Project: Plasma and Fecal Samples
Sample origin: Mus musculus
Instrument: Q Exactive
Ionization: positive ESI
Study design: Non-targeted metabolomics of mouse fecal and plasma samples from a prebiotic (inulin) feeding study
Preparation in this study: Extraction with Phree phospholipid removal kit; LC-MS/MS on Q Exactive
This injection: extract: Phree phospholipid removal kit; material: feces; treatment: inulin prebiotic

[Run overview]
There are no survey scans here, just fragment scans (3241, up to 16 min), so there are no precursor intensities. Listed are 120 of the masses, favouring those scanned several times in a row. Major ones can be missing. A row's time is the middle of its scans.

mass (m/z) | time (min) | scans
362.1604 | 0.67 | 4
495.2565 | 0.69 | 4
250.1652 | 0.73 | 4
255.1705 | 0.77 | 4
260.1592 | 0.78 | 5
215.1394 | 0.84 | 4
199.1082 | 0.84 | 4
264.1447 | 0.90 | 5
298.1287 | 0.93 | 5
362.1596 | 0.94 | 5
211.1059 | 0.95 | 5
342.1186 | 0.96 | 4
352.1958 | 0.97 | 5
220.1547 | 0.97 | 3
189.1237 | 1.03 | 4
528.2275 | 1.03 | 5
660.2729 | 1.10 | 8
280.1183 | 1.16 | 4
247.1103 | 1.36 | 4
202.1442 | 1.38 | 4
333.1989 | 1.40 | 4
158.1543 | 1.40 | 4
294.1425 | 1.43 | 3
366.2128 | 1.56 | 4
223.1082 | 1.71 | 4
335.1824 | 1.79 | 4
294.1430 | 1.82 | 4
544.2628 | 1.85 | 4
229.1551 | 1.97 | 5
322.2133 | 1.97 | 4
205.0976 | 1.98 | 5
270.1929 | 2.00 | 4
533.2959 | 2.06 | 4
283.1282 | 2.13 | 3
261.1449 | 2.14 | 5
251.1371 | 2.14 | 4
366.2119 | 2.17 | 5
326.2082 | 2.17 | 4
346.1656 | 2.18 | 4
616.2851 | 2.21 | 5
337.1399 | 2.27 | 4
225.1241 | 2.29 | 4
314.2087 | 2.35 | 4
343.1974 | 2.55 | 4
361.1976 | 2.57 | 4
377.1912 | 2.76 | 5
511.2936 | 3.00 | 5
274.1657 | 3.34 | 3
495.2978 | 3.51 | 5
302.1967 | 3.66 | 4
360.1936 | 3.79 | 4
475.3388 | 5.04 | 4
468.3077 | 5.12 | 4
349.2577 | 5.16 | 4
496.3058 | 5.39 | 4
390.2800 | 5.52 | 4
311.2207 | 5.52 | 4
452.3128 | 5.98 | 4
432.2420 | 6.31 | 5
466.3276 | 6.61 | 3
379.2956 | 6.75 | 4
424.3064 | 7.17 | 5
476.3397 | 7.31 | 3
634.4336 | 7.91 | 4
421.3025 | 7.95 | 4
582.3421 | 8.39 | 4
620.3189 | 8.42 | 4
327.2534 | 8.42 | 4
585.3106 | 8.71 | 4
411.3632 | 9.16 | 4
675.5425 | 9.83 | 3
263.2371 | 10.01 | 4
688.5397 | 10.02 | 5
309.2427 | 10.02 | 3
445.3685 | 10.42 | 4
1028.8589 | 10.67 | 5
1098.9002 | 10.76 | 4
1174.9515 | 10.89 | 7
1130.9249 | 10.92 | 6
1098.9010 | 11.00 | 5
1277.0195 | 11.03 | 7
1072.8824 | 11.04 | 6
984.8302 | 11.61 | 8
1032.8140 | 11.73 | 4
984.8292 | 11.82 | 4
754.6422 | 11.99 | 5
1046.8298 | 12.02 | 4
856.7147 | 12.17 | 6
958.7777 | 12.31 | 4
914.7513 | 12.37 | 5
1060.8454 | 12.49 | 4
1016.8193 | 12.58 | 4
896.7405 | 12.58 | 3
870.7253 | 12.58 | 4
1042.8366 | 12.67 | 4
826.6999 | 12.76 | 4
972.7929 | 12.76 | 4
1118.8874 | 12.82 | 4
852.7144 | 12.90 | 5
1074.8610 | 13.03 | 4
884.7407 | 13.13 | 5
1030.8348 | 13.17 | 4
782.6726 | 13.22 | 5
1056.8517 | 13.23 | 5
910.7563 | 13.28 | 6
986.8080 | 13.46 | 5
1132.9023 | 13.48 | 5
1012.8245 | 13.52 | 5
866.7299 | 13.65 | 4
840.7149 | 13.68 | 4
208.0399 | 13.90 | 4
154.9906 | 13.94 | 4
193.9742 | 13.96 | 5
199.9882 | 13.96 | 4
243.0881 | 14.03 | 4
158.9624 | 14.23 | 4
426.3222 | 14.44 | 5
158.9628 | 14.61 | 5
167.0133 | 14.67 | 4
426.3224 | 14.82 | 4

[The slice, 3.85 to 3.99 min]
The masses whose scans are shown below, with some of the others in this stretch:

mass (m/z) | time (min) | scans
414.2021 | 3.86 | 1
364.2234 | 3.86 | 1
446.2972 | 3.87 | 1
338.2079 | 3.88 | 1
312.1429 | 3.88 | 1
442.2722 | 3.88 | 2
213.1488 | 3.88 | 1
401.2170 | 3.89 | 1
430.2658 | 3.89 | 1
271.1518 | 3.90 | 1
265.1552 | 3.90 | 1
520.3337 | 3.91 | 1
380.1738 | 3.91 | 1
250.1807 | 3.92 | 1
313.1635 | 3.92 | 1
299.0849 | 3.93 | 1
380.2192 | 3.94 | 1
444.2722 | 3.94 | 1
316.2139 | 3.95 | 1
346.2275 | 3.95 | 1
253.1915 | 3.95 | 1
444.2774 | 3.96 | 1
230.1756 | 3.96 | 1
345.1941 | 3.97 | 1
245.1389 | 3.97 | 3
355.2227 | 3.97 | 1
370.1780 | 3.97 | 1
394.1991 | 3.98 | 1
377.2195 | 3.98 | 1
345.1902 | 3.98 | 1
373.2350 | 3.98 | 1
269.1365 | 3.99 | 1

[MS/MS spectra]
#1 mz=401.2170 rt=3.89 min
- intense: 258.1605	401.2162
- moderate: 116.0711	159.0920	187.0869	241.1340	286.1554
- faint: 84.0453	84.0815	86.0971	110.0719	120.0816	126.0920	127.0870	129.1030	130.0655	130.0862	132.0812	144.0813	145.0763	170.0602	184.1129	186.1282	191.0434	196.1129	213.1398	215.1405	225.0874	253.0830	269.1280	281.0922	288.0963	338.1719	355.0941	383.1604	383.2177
Small ions: 159.0920 C10H11N2+, 144.0813 C10H10N+, 132.0812 C9H10N+, 130.0655 C9H8N+, 129.1030 C6H13N2O+, 127.0870 C6H11N2O+, 116.0711 C5H10NO2+, 86.0971 C5H12N+, 84.0815 C5H10N+. Possible markers: 159.0920 (tryptophan immonium), 130.0655 (indole methylene), 84.0815 (lysine or pipecolate immonium).

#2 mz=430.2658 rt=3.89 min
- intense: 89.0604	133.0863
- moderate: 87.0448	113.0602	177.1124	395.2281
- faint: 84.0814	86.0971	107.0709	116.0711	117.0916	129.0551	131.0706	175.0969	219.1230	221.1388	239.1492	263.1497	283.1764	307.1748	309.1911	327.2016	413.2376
C18H40NO10+; most likely C18H36O10 as [M+NH4]+. No structure assigned. Estimated probability 0.97.
Peaks:
  395.2281: C18H35O9+ (loss of H2O + NH3)
  221.1388: C10H21O5+
  177.1124: C8H17O4+
  133.0863: C6H13O3+
  131.0706: C6H11O3+
  113.0602: C6H9O2+
  89.0604: C4H9O2+
  87.0448: C4H7O2+
Ranked candidates for C18H36O10 [M+NH4]+:
  O=C(O)CCCOCCOCCOCCOCCOCCOCCOCCO (in silico) 8%
  COC(=O)CCOCCOCCOCCOCCOCCOCCOCCO 8%
  O=CCOCCOCCOCCOCCOCCOCCOCCOCCO (in silico) 4%
  other 80%

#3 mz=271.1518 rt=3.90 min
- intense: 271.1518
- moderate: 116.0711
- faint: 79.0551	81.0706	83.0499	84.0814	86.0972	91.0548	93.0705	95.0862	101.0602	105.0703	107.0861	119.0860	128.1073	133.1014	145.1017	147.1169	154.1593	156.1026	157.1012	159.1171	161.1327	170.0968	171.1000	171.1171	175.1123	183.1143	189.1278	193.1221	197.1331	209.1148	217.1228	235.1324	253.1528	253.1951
Small ions: 171.1171 C13H15+, 128.1073 C7H14NO+, 101.0602 C5H9O2+, 86.0972 C5H12N+, 81.0706 C6H9+.

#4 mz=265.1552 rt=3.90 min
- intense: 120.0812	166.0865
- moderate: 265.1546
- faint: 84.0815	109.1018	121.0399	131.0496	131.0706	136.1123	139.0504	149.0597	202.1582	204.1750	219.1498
[M+H]+ of C14H20N2O3; a weak lead is 2-(5-aminopentanoylamino)-3-phenylpropanoic acid, NCCCCC(=O)NC(Cc1ccccc1)C(=O)O or something close to it. Estimated probability 0.51.
Peaks:
  265.1546: C14H21N2O3+ (precursor)
  219.1498: C13H19N2O+ (loss of CH2O2)
  166.0865: C9H12NO2+ (loss of C5H9NO)
  139.0504: C6H7N2O2+ (loss of C8H14O)
  120.0812: C8H10N+ (loss of C6H11NO3)
Ranked candidates for C14H20N2O3 [M+H]+:
  2-(5-aminopentanoylamino)-3-phenylpropanoic acid, NCCCCC(=O)NC(Cc1ccccc1)C(=O)O 16%
  2-(4-aminopentanoylamino)-3-phenylpropanoic acid, CC(N)CCC(=O)NC(Cc1ccccc1)C(=O)O 11%
  2-[(4-amino-2-methylbutanoyl)amino]-3-phenylpropanoic acid, CC(CCN)C(=O)NC(Cc1ccccc1)C(=O)O 4%
  other 69%

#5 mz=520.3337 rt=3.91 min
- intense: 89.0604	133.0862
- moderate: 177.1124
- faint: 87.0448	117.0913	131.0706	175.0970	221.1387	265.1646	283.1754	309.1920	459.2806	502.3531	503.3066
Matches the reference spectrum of undecaethylene glycol. Formula C22H46O12, ion [M+NH4]+, structure OCCOCCOCCOCCOCCOCCOCCOCCOCCOCCOCCO.
Peaks:
  503.3066: C22H47O12+ (loss of NH3)
  221.1387: C10H21O5+ (*CCOCCOCCOCCOCCO)
  177.1124: C8H17O4+ (*CCOCCOCCOCCO)
  175.0970: C8H15O4+
  133.0862: C6H13O3+ (*CCOCCOCCO)
  131.0706: C6H11O3+
  89.0604: C4H9O2+ (*CCOCCO)
  87.0448: C4H7O2+

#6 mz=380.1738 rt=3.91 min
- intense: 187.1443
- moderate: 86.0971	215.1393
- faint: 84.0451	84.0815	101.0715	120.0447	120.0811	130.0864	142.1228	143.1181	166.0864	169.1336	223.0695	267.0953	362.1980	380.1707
Small ions: 142.1228 C8H16NO+, 101.0715 C4H9N2O+, 86.0971 C5H12N+. Possible markers: 86.0971 (leucine or isoleucine immonium). Tentative formulas, best first: C19H27ClN3O3+, score 0.25.

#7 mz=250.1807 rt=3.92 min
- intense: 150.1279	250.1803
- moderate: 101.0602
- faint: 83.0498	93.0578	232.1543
Composition C15H24NO2+; not identified further. Estimated probability 1.00.
Peaks:
  250.1803: C15H24NO2+ (precursor)
  150.1279: C10H16N+ (loss of C5H8O2)
  101.0602: C5H9O2+ (loss of C10H15N)
  83.0498: C5H7O+ (loss of C10H17NO)

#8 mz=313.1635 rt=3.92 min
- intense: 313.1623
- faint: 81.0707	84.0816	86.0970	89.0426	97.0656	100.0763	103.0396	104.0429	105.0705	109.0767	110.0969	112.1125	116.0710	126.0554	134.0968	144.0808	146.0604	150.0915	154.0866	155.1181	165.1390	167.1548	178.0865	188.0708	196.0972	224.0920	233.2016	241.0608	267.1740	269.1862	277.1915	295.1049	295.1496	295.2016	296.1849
Small ions: 167.1548 C10H19N2+, 165.1390 C10H17N2+, 155.1181 C8H15N2O+, 154.0866 C8H12NO2+, 144.0808 C10H10N+, 134.0968 C9H12N+, 126.0554 C6H8NO2+, 116.0710 C5H10NO2+, 112.1125 C7H14N+, 110.0969 C7H12N+, 109.0767 C6H9N2+, 105.0705 C8H9+, 103.0396 C4H7O3+, 100.0763 C5H10NO+, 97.0656 C6H9O+, 86.0970 C5H12N+, 84.0816 C5H10N+, 81.0707 C6H9+. Possible markers: 86.0970 (leucine or isoleucine immonium), 84.0816 (lysine or pipecolate immonium).

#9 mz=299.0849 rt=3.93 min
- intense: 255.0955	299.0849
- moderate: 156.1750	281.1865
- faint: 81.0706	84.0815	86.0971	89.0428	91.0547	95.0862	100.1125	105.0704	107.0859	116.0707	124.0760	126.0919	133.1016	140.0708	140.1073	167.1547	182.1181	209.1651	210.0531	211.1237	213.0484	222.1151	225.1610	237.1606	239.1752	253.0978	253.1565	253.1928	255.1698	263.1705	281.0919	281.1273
Losses from the precursor: CO2 to 255.0955. Small ions: 116.0707 C5H10NO2+, 105.0704 C8H9+, 95.0862 C7H11+, 86.0971 C5H12N+, 84.0815 C5H10N+.

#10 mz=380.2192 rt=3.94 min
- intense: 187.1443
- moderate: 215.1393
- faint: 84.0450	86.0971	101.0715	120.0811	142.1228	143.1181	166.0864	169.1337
C19H30N3O5+; most likely C19H29N3O5 as [M+H]+. No structure assigned. Estimated probability 1.00.
Peaks:
  215.1393: C10H19N2O3+ (loss of C9H11NO2)
  187.1443: C9H19N2O2+ (loss of C10H11NO3)
  143.1181: C7H15N2O+
  142.1228: C8H16NO+
  101.0715: C4H9N2O+
  86.0971: C5H12N+
Ranked candidates for C19H29N3O5 [M+H]+:
  Thr-Ile-Phe, CCC(C)C(NC(=O)C(N)C(C)O)C(=O)NC(Cc1ccccc1)C(=O)O 44%
  Thr-Leu-Phe, CC(C)CC(NC(=O)C(N)C(C)O)C(=O)NC(Cc1ccccc1)C(=O)O 7%
  other 49%

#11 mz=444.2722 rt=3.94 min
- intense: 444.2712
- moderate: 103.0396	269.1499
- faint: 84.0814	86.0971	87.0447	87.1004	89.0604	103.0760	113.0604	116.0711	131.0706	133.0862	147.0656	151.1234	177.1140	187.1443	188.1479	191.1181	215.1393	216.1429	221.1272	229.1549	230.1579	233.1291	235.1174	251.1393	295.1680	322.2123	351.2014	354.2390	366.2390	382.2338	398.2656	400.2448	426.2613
Small ions: 133.0862 C6H13O3+, 116.0711 C5H10NO2+, 103.0396 C4H7O3+, 89.0604 C4H9O2+, 87.0447 C4H7O2+, 86.0971 C5H12N+. Tentative formulas, best first: C21H38N3O7+, score 0.37.

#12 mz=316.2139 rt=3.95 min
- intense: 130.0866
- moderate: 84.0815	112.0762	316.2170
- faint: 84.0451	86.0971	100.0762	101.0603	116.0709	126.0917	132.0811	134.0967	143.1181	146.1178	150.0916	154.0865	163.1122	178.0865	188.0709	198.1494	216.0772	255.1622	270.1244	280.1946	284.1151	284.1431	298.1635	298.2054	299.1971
C16H30NO5+; most likely C16H29NO5 as [M+H]+. No structure assigned. Estimated probability 0.71.
Peaks:
  130.0866: C6H12NO2+ (loss of C10H18O3)
  112.0762: C6H10NO+
  101.0603: C5H9O2+
  84.0815: C5H10N+

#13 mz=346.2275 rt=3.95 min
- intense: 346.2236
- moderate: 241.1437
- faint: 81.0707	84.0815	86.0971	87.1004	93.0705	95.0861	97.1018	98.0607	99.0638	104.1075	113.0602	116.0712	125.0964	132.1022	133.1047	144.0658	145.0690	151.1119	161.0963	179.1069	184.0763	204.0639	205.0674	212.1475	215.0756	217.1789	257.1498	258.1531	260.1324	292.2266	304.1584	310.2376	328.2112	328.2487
Small ions: 144.0658 C6H10NO3+, 132.1022 C6H14NO2+, 125.0964 C8H13O+, 116.0712 C5H10NO2+, 113.0602 C6H9O2+, 104.1075 C5H14NO+, 98.0607 C5H8NO+, 97.1018 C7H13+, 95.0861 C7H11+, 93.0705 C7H9+, 86.0971 C5H12N+, 84.0815 C5H10N+, 81.0707 C6H9+. Possible markers: 104.1075 (choline), 84.0815 (lysine or pipecolate immonium).

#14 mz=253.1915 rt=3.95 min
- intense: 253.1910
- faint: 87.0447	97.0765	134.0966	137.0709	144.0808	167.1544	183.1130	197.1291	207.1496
Tentative composition C14H25N2O2+. Estimated probability 0.73.
Peaks:
  253.1910: C14H25N2O2+ (precursor)
  207.1496: C12H19N2O+ (loss of C2H6O)
  197.1291: C10H17N2O2+ (loss of C4H8)
  183.1130: C9H15N2O2+ (loss of C5H10)
  167.1544: C10H19N2+ (loss of C4H6O2)
  137.0709: C7H9N2O+ (loss of C7H16O)
  134.0966: C9H12N+ (loss of C5H13NO2)
  97.0765: C5H9N2+ (loss of C9H16O2)
  87.0447: C4H7O2+ (loss of C10H18N2)

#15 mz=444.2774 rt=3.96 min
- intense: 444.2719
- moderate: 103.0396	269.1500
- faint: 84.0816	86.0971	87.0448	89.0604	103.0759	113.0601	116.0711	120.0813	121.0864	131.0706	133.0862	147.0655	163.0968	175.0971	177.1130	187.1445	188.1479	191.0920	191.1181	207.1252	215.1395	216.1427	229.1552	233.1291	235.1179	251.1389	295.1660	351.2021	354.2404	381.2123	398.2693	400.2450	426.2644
Tentative composition C25H36N3O4+. What was isolated is the M+2 isotope of that ion. Estimated probability 0.52.

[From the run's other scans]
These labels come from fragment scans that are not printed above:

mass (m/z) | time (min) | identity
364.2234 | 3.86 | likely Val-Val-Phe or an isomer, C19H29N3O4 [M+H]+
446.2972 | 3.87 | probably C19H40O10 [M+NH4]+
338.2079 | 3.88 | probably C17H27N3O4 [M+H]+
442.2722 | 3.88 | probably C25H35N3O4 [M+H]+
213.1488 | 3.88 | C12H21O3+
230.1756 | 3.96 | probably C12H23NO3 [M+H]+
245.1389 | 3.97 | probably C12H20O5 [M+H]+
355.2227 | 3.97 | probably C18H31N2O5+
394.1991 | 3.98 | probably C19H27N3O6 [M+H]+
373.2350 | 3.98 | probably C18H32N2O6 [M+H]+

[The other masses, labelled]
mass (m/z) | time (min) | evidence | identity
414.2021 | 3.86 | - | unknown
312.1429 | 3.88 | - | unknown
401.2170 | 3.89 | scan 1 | unknown
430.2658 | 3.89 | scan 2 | probably C18H36O10 [M+NH4]+, in a PEG-type series, so probably a contaminant
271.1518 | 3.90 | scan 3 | unknown
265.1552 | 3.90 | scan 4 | tentatively 2-(5-aminopentanoylamino)-3-phenylpropanoic acid or an isomer, C14H20N2O3 [M+H]+
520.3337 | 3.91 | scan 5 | putatively undecaethylene glycol, C22H46O12 [M+NH4]+, usually a lab contaminant
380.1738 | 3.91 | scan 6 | unknown
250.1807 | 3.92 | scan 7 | C15H24NO2+
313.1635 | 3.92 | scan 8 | unknown
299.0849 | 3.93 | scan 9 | unknown
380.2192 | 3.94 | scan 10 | probably C19H29N3O5 [M+H]+
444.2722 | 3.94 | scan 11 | unknown
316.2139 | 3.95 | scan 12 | probably C16H29NO5 [M+H]+
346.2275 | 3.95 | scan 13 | unknown
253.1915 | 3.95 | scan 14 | tentatively C14H25N2O2+
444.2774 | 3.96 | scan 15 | perhaps an isotope peak of C25H36N3O4+
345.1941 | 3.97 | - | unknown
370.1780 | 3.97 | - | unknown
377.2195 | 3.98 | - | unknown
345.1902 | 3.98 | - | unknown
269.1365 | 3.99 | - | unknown